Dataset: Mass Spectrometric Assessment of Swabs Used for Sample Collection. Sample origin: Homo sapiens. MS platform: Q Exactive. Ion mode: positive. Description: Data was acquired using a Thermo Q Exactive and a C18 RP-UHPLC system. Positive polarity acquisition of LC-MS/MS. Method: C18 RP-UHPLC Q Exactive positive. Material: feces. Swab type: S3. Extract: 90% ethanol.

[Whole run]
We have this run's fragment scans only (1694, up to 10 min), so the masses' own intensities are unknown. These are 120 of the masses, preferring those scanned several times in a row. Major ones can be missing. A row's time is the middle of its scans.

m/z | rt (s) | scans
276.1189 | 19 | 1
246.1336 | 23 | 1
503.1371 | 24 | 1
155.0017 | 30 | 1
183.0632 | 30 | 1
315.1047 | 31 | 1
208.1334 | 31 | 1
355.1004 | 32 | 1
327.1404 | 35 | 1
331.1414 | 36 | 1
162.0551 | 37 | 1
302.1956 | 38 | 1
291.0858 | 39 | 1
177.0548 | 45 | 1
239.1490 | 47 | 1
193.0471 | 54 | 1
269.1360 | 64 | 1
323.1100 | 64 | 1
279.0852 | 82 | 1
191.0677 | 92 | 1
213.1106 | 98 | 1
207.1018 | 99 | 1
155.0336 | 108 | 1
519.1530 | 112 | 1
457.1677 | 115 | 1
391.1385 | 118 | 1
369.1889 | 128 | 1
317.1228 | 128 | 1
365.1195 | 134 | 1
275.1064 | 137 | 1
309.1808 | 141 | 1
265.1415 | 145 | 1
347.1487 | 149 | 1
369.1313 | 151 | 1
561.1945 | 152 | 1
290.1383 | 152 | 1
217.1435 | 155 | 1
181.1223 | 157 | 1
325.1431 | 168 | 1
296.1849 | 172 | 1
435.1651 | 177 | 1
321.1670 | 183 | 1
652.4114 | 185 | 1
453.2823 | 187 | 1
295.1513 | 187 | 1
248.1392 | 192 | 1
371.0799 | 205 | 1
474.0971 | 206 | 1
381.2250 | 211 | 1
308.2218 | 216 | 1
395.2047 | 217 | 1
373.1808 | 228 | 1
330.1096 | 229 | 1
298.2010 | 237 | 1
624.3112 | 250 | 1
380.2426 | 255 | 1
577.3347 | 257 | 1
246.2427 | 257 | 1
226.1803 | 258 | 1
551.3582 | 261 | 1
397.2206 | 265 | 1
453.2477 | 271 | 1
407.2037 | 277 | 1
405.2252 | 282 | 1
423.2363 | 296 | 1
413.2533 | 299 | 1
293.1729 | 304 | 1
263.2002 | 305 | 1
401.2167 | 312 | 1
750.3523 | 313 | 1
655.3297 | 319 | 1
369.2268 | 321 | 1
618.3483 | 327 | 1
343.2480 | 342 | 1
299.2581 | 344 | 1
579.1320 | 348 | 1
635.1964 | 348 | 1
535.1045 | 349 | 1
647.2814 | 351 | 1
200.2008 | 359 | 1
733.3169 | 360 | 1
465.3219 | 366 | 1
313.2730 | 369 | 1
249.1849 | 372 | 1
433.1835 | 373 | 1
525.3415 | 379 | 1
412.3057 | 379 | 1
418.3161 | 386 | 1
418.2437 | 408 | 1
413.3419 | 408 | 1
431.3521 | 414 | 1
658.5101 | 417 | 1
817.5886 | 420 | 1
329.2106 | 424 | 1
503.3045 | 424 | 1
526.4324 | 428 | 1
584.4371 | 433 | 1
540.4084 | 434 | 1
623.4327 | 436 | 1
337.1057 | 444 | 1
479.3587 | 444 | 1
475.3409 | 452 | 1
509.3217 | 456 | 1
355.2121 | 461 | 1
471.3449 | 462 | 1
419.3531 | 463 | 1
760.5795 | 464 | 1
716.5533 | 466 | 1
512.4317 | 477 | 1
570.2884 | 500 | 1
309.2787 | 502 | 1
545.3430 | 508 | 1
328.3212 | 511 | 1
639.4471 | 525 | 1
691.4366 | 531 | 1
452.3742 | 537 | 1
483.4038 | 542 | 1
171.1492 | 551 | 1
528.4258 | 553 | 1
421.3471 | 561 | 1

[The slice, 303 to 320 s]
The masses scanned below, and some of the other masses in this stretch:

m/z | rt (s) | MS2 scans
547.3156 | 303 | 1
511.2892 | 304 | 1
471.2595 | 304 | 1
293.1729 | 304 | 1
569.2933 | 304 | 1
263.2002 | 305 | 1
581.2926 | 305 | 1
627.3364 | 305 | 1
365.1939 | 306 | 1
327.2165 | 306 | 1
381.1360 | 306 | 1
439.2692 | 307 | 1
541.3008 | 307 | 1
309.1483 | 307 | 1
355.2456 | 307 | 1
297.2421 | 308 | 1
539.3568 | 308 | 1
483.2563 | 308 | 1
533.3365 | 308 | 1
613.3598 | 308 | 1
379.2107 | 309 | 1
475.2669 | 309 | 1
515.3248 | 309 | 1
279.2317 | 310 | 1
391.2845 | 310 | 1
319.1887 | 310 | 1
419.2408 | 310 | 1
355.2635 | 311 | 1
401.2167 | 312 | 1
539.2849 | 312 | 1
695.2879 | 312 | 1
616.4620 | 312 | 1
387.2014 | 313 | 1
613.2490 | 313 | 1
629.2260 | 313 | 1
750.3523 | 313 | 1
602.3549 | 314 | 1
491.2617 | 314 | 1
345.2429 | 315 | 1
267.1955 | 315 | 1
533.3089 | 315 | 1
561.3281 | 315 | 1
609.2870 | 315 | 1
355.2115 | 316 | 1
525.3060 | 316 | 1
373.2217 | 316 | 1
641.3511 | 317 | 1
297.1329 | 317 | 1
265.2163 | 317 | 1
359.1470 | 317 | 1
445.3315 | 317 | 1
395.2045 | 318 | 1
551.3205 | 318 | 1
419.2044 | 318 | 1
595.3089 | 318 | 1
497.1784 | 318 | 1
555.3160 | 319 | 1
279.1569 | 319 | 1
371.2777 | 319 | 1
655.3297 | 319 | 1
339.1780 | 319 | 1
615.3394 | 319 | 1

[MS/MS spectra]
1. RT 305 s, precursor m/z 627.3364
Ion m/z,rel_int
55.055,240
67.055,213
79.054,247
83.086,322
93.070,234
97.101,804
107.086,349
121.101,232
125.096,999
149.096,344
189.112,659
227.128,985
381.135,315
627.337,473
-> Best ion formula, uncertain: C32H51O12+.
Annotated peaks: 55.055 C4H7+; 67.055 C5H7+; 79.054 C6H7+; 83.086 C6H11+; 93.070 C7H9+; 97.101 C7H13+; 107.086 C8H11+; 149.096 C10H13O+; 189.112 C9H17O4+; 227.128 C12H19O4+; 627.337 C32H51O12+ precursor

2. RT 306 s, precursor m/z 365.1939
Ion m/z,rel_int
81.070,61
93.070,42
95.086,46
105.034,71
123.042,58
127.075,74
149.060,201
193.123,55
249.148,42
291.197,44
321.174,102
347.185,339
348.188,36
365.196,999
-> Best ion formula, uncertain: C18H30NaO6+. Another ion of the same compound would help confirm this.
Annotated peaks: 81.070 C6H9+; 93.070 C7H9+; 95.086 C7H11+; 105.034 C7H5O+; 123.042 C5H8NaO2+; 127.075 C7H11O2+; 149.060 C9H9O2+; 193.123 C12H17O2+ (C6H13NaO4 lost); 249.148 C15H21O3+; 291.197 C18H27O3+; 365.196 C18H30NaO6+ precursor

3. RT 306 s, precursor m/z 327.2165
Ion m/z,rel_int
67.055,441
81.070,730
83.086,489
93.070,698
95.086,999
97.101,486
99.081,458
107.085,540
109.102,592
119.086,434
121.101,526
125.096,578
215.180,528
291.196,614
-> C18H31O5+; most likely C18H30O5 as [M+H]+. No structure assigned.
Annotated peaks: 67.055 C5H7+; 81.070 C6H9+; 83.086 C6H11+; 93.070 C7H9+; 95.086 C7H11+; 97.101 C7H13+; 99.081 C6H11O+; 107.085 C8H11+; 109.102 C8H13+; 119.086 C9H11+; 215.180 C16H23+; 291.196 C18H27O3+ (2 H2O lost)

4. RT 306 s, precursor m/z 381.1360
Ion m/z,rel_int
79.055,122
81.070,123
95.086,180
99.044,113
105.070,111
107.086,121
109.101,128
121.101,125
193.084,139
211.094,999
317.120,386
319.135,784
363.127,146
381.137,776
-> Losses from the precursor: H2O to 363.127, CH2O2 + H2O to 317.120. Fragments with one fitting formula: 109.101 C8H13+, 107.086 C8H11+, 105.070 C8H9+, 99.044 C5H7O2+, 95.086 C7H11+, 81.070 C6H9+, 79.055 C6H7+. Tentative formulas, best first: C13H26NaO11+, score 0.11.

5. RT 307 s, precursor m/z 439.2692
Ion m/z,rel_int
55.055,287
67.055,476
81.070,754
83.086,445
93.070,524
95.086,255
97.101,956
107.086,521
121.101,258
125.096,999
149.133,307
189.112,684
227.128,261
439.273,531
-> Tentative formulas, best first: C24H39O7+, score 0.83. If right, neutral C24H38O7, [M+H]+. Assuming C24H39O7+: assigned product ions: 227.128 C12H19O4+, 189.112 C9H17O4+, 149.133 C11H17+, 107.086 C8H11+, 97.101 C7H13+, 95.086 C7H11+, 93.070 C7H9+, 83.086 C6H11+, 81.070 C6H9+, 67.055 C5H7+, 55.055 C4H7+.

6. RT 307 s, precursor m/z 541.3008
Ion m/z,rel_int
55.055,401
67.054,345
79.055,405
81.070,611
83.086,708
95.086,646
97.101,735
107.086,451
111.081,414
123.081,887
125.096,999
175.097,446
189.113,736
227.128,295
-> Tentative formulas, best first: C28H45O10+, score 0.82. Assuming C28H45O10+: assigned product ions: 227.128 C12H19O4+, 189.113 C9H17O4+, 175.097 C8H15O4+, 123.081 C8H11O+, 111.081 C7H11O+, 107.086 C8H11+, 97.101 C7H13+, 95.086 C7H11+, 83.086 C6H11+, 81.070 C6H9+, 79.055 C6H7+, 67.054 C5H7+, 55.055 C4H7+.

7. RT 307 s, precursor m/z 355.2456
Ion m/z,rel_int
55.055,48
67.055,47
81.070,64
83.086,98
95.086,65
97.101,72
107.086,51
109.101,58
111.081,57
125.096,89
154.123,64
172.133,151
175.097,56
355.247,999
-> Best ion formula, uncertain: C18H36NaO5+. Another ion of the same compound would help confirm this.
Annotated peaks: 55.055 C4H7+; 67.055 C5H7+; 81.070 C6H9+; 83.086 C6H11+; 95.086 C7H11+; 97.101 C7H13+; 107.086 C8H11+; 109.101 C8H13+; 111.081 C7H11O+; 175.097 C8H15O4+ (C10H21NaO lost); 355.247 C18H36NaO5+ precursor

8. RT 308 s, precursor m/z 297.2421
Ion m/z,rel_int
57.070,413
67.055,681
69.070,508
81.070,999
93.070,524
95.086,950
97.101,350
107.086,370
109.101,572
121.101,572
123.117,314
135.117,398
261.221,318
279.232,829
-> Tentatively the lipid FA 18:1;O2 (C18H34O4, [M+H-H2O]+).
Annotated peaks: 57.070 C4H9+; 67.055 C5H7+; 69.070 C5H9+; 81.070 C6H9+; 93.070 C7H9+; 95.086 C7H11+; 97.101 C7H13+; 107.086 C8H11+ (C10H22O3 lost); 109.101 C8H13+ (C10H20O3 lost); 123.117 C9H15+ (C9H18O3 lost); 135.117 C10H15+ (C8H18O3 lost); 261.221 C18H29O+ (2 H2O lost); 279.232 C18H31O2+ (H2O lost)

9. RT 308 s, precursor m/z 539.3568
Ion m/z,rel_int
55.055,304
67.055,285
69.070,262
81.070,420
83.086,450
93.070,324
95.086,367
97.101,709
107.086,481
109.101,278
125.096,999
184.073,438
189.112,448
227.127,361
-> Fragments with one fitting formula: 109.101 C8H13+, 107.086 C8H11+, 97.101 C7H13+, 95.086 C7H11+, 93.070 C7H9+, 83.086 C6H11+, 81.070 C6H9+, 69.070 C5H9+, 67.055 C5H7+, 55.055 C4H7+.

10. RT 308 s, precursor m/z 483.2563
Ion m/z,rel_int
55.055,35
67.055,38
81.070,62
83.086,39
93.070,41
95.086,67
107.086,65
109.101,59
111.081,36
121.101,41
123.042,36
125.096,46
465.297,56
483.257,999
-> Fragments with one fitting formula: 111.081 C7H11O+, 109.101 C8H13+, 107.086 C8H11+, 95.086 C7H11+, 93.070 C7H9+, 83.086 C6H11+, 81.070 C6H9+, 67.055 C5H7+, 55.055 C4H7+. Tentative formulas, best first: C23H40NaO9+, score 0.20.

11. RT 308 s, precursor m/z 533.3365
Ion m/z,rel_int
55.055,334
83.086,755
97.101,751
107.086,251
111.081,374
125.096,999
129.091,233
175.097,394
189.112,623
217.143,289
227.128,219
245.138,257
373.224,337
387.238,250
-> Fragments with one fitting formula: 129.091 C7H13O2+, 111.081 C7H11O+, 107.086 C8H11+, 97.101 C7H13+, 83.086 C6H11+, 55.055 C4H7+. Tentative formulas, best first: C26H50N2O7P+, score 0.09.

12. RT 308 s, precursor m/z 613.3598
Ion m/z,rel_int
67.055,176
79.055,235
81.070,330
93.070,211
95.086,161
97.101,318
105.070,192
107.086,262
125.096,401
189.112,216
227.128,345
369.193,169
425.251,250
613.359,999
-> Fragments with one fitting formula: 107.086 C8H11+, 105.070 C8H9+, 97.101 C7H13+, 95.086 C7H11+, 93.070 C7H9+, 81.070 C6H9+, 79.055 C6H7+, 67.055 C5H7+.

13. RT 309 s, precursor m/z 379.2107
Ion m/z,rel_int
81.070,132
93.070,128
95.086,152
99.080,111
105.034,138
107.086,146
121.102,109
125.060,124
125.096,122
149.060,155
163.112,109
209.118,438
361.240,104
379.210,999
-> C21H31O6+; most likely C21H30O6 as [M+H]+. No structure assigned.
Annotated peaks: 81.070 C6H9+; 93.070 C7H9+; 95.086 C7H11+; 99.080 C6H11O+; 105.034 C7H5O+; 107.086 C8H11+; 125.060 C7H9O2+; 149.060 C9H9O2+; 163.112 C11H15O+; 209.118 C12H17O3+ (C9H14O3 lost); 379.210 C21H31O6+ precursor

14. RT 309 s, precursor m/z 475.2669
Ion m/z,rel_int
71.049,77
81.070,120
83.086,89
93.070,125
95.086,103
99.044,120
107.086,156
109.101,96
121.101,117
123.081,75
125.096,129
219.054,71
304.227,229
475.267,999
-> Fragments with one fitting formula: 123.081 C8H11O+, 109.101 C8H13+, 107.086 C8H11+, 99.044 C5H7O2+, 95.086 C7H11+, 93.070 C7H9+, 83.086 C6H11+, 81.070 C6H9+, 71.049 C4H7O+.

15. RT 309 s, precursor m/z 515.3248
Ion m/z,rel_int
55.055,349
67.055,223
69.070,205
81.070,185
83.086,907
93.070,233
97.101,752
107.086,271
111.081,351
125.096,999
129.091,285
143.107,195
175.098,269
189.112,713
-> Fragments with one fitting formula: 143.107 C8H15O2+, 129.091 C7H13O2+, 111.081 C7H11O+, 107.086 C8H11+, 97.101 C7H13+, 93.070 C7H9+, 83.086 C6H11+, 81.070 C6H9+, 69.070 C5H9+, 67.055 C5H7+, 55.055 C4H7+. Tentative formulas, best first: C24H51O9S+, score 0.19.

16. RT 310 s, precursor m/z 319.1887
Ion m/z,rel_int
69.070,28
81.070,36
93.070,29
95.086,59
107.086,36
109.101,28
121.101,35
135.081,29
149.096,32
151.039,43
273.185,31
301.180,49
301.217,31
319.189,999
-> Formula only (level 4): ion C19H27O4+; adduct uncertain.
Annotated peaks: 69.070 C5H9+; 81.070 C6H9+; 93.070 C7H9+; 95.086 C7H11+; 107.086 C8H11+; 109.101 C8H13+; 135.081 C9H11O+ (C10H16O3 lost); 149.096 C10H13O+ (C9H14O3 lost); 151.039 C8H7O3+ (C11H20O lost); 273.185 C18H25O2+ (CH2O2 lost); 301.180 C19H25O3+ (H2O lost); 319.189 C19H27O4+ precursor

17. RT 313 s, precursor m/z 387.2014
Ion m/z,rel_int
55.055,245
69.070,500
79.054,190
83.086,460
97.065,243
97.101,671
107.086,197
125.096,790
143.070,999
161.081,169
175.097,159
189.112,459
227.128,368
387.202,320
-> Ion formula C19H31O8+; adduct and structure open.
Annotated peaks: 55.055 C4H7+; 69.070 C5H9+; 79.054 C6H7+; 83.086 C6H11+; 97.065 C6H9O+; 97.101 C7H13+; 107.086 C8H11+; 143.070 C7H11O3+; 161.081 C7H13O4+; 175.097 C8H15O4+; 189.112 C9H17O4+ (C10H14O4 lost); 227.128 C12H19O4+ (C7H12O4 lost); 387.202 C19H31O8+ precursor

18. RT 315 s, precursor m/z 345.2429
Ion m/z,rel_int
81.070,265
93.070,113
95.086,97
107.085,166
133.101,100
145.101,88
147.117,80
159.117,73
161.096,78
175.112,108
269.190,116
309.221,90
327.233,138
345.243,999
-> Ion formula C22H33O3+; adduct and structure open. Class: Steroids and steroid derivatives.
Possible structures for C22H32O3 [M+H]+ (probability): CC(C=O)C1CCC2C3C(=O)C=C4CC(O)CCC4(C)C3CCC12C (in silico) (8%); CC(C=O)C1CCC2C3=CC=C4CC(O)(O)CCC4(C)C3CCC21C (3%); CC(C=O)C1CCC2C3=CC=C4CCCC(O)(O)C4(C)C3CCC21C (3%); something else (86%)
Annotated peaks: 81.070 C6H9+; 93.070 C7H9+; 95.086 C7H11+; 107.085 C8H11+; 133.101 C10H13+; 145.101 C11H13+; 147.117 C11H15+ (C11H18O3 lost); 159.117 C12H15+ (C10H18O3 lost); 161.096 C11H13O+ (C11H20O2 lost); 175.112 C12H15O+ (C10H18O2 lost); 269.190 C19H25O+ (C3H8O2 lost); 309.221 C22H29O+ (2 H2O lost); 327.233 C22H31O2+ (H2O lost); 345.243 C22H33O3+ precursor

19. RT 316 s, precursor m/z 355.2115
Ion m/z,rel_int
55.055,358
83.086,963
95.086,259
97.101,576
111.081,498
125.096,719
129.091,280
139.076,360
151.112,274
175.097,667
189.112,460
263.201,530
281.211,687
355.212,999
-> Best ion formula, uncertain: C19H31O6+.
Annotated peaks: 55.055 C4H7+; 83.086 C6H11+; 95.086 C7H11+; 97.101 C7H13+; 111.081 C7H11O+; 129.091 C7H13O2+; 139.076 C8H11O2+; 151.112 C10H15O+; 175.097 C8H15O4+ (C11H16O2 lost); 189.112 C9H17O4+ (C10H14O2 lost); 263.201 C17H27O2+ (C2H4O4 lost); 281.211 C17H29O3+ (C2H2O3 lost); 355.212 C19H31O6+ precursor

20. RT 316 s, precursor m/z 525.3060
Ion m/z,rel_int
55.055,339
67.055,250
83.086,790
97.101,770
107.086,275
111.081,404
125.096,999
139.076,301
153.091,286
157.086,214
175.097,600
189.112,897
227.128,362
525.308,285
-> Tentative formulas, best first: C28H45O9+, score 0.84. Assuming C28H45O9+: fragments: 227.128 C12H19O4+, 189.112 C9H17O4+, 175.097 C8H15O4+, 157.086 C8H13O3+, 153.091 C9H13O2+, 139.076 C8H11O2+, 111.081 C7H11O+, 107.086 C8H11+, 97.101 C7H13+, 83.086 C6H11+, 67.055 C5H7+, 55.055 C4H7+.

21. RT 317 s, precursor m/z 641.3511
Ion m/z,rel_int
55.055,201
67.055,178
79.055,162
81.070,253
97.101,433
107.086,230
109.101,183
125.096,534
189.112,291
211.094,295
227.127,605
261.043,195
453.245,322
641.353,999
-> Fragments with one fitting formula: 109.101 C8H13+, 107.086 C8H11+, 97.101 C7H13+, 81.070 C6H9+, 79.055 C6H7+, 67.055 C5H7+, 55.055 C4H7+. Tentative formulas, best first: C31H54NaO12+, score 0.14.

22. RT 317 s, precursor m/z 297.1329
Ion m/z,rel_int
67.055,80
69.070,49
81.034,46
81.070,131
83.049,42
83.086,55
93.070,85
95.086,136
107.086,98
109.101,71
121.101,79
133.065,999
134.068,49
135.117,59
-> C15H21O6+; most likely C15H20O6 as [M+H]+. No structure assigned.
Annotated peaks: 67.055 C5H7+; 69.070 C5H9+; 81.034 C5H5O+; 81.070 C6H9+; 83.049 C5H7O+; 83.086 C6H11+; 93.070 C7H9+; 95.086 C7H11+; 107.086 C8H11+ (C7H10O6 lost); 109.101 C8H13+ (C7H8O6 lost); 133.065 C9H9O+ (C6H12O5 lost); 135.117 C10H15+ (C5H6O6 lost)

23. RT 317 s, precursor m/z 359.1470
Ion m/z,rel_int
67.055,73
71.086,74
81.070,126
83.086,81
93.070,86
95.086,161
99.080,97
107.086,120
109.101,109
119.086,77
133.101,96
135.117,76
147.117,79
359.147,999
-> Best ion formula, uncertain: C18H24NaO6+. This scan alone may not settle the call.
Annotated peaks: 67.055 C5H7+; 71.086 C5H11+; 81.070 C6H9+; 83.086 C6H11+; 93.070 C7H9+; 95.086 C7H11+; 99.080 C6H11O+; 107.086 C8H11+; 109.101 C8H13+; 119.086 C9H11+; 133.101 C10H13+; 135.117 C10H15+; 147.117 C11H15+; 359.147 C18H24NaO6+ precursor

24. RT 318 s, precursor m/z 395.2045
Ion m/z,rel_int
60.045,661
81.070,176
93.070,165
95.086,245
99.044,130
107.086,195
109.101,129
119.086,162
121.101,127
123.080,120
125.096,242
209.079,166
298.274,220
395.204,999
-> Best ion formula, uncertain: C19H32NaO7+. Another ion of the same compound would help confirm this.
Annotated peaks: 81.070 C6H9+; 93.070 C7H9+; 95.086 C7H11+; 99.044 C5H7O2+; 107.086 C8H11+; 109.101 C8H13+; 119.086 C9H11+; 123.080 C8H11O+; 209.079 C9H14NaO4+ (C10H18O3 lost); 395.204 C19H32NaO7+ precursor

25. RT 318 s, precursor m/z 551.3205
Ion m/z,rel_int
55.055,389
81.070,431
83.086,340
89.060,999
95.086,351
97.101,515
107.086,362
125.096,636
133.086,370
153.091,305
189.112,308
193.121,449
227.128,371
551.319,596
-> Best ion formula, uncertain: C28H48NaO9+. Another ion of the same compound would help confirm this.
Annotated peaks: 55.055 C4H7+; 81.070 C6H9+; 83.086 C6H11+; 89.060 C4H9O2+; 95.086 C7H11+; 97.101 C7H13+; 107.086 C8H11+; 133.086 C6H13O3+; 153.091 C9H13O2+; 189.112 C9H17O4+; 193.121 C10H18NaO2+; 227.128 C12H19O4+; 551.319 C28H48NaO9+ precursor

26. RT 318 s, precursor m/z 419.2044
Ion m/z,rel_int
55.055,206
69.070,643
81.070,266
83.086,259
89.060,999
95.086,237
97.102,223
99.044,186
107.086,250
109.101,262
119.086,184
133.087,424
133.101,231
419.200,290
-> C21H32NaO7+; most likely C21H32O7 as [M+Na]+. No structure assigned.
Annotated peaks: 55.055 C4H7+; 69.070 C5H9+; 81.070 C6H9+; 83.086 C6H11+; 89.060 C4H9O2+; 95.086 C7H11+; 97.102 C7H13+; 99.044 C5H7O2+; 107.086 C8H11+; 109.101 C8H13+; 119.086 C9H11+; 133.087 C6H13O3+; 133.101 C10H13+; 419.200 C21H32NaO7+ precursor

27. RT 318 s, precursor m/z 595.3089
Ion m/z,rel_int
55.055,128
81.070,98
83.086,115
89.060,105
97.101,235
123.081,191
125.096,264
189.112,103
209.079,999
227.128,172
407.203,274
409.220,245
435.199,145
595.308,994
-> Fragments with one fitting formula: 123.081 C8H11O+, 97.101 C7H13+, 89.060 C4H9O2+, 83.086 C6H11+, 81.070 C6H9+, 55.055 C4H7+. Tentative formulas, best first: C29H48NaO11+, score 0.22.

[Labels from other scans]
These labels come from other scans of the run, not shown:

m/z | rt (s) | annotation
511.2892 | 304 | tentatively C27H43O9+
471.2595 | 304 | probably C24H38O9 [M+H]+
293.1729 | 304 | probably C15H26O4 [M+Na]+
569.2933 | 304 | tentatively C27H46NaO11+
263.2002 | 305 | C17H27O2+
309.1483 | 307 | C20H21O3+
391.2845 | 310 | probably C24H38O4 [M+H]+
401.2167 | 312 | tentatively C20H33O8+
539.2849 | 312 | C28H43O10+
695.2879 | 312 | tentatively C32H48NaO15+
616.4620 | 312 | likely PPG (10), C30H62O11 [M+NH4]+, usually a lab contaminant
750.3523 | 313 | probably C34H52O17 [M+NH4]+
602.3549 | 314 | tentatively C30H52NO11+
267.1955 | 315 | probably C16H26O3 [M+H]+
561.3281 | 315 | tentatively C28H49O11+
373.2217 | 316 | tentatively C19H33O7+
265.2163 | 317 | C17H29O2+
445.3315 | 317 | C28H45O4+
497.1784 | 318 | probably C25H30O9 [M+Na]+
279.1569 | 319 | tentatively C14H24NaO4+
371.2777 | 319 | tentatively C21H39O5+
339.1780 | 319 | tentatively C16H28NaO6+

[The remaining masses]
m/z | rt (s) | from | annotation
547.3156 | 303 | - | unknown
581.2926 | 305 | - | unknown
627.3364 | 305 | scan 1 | tentatively C32H51O12+
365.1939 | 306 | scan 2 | tentatively C18H30NaO6+
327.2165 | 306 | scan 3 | probably C18H30O5 [M+H]+
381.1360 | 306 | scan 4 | unknown
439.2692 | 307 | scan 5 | unknown
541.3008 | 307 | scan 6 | unknown
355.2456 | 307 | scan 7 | tentatively C18H36NaO5+
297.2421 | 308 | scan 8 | tentatively FA 18:1;O2, C18H34O4 [M+H-H2O]+
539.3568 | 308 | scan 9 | unknown
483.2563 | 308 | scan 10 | unknown
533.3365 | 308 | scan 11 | unknown
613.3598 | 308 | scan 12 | unknown
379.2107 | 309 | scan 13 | probably C21H30O6 [M+H]+
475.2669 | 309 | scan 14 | unknown
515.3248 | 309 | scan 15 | unknown
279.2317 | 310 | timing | probably [M+H-2H2O]+ of the molecule that gives 297.2421 (tentatively FA 18:1;O2)
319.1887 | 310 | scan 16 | C19H27O4+
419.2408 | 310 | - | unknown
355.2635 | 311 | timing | probably [M+H-2H2O]+ of the molecule that gives 391.2845 (C24H38O4)
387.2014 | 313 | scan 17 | C19H31O8+
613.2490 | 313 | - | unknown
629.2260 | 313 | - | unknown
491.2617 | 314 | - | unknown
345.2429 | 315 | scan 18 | C22H33O3+
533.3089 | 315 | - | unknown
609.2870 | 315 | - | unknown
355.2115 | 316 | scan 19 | tentatively C19H31O6+
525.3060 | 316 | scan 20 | unknown
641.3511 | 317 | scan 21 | unknown
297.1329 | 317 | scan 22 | probably C15H20O6 [M+H]+
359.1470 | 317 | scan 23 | tentatively C18H24NaO6+
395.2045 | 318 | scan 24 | tentatively C19H32NaO7+
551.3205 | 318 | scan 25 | tentatively C28H48NaO9+
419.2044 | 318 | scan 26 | probably C21H32O7 [M+Na]+
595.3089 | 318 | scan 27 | unknown
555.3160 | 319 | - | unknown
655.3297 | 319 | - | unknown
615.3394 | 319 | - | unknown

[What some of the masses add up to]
- At 308 s, 2 masses probably come from one molecule, tentatively FA 18:1;O2 (C18H34O4): 297.2421 [M+H-H2O]+ and 279.2317 [M+H-2H2O]+.
- At 310 s, 2 masses probably come from one molecule, C24H38O4: 391.2845 [M+H]+ and 355.2635 [M+H-2H2O]+.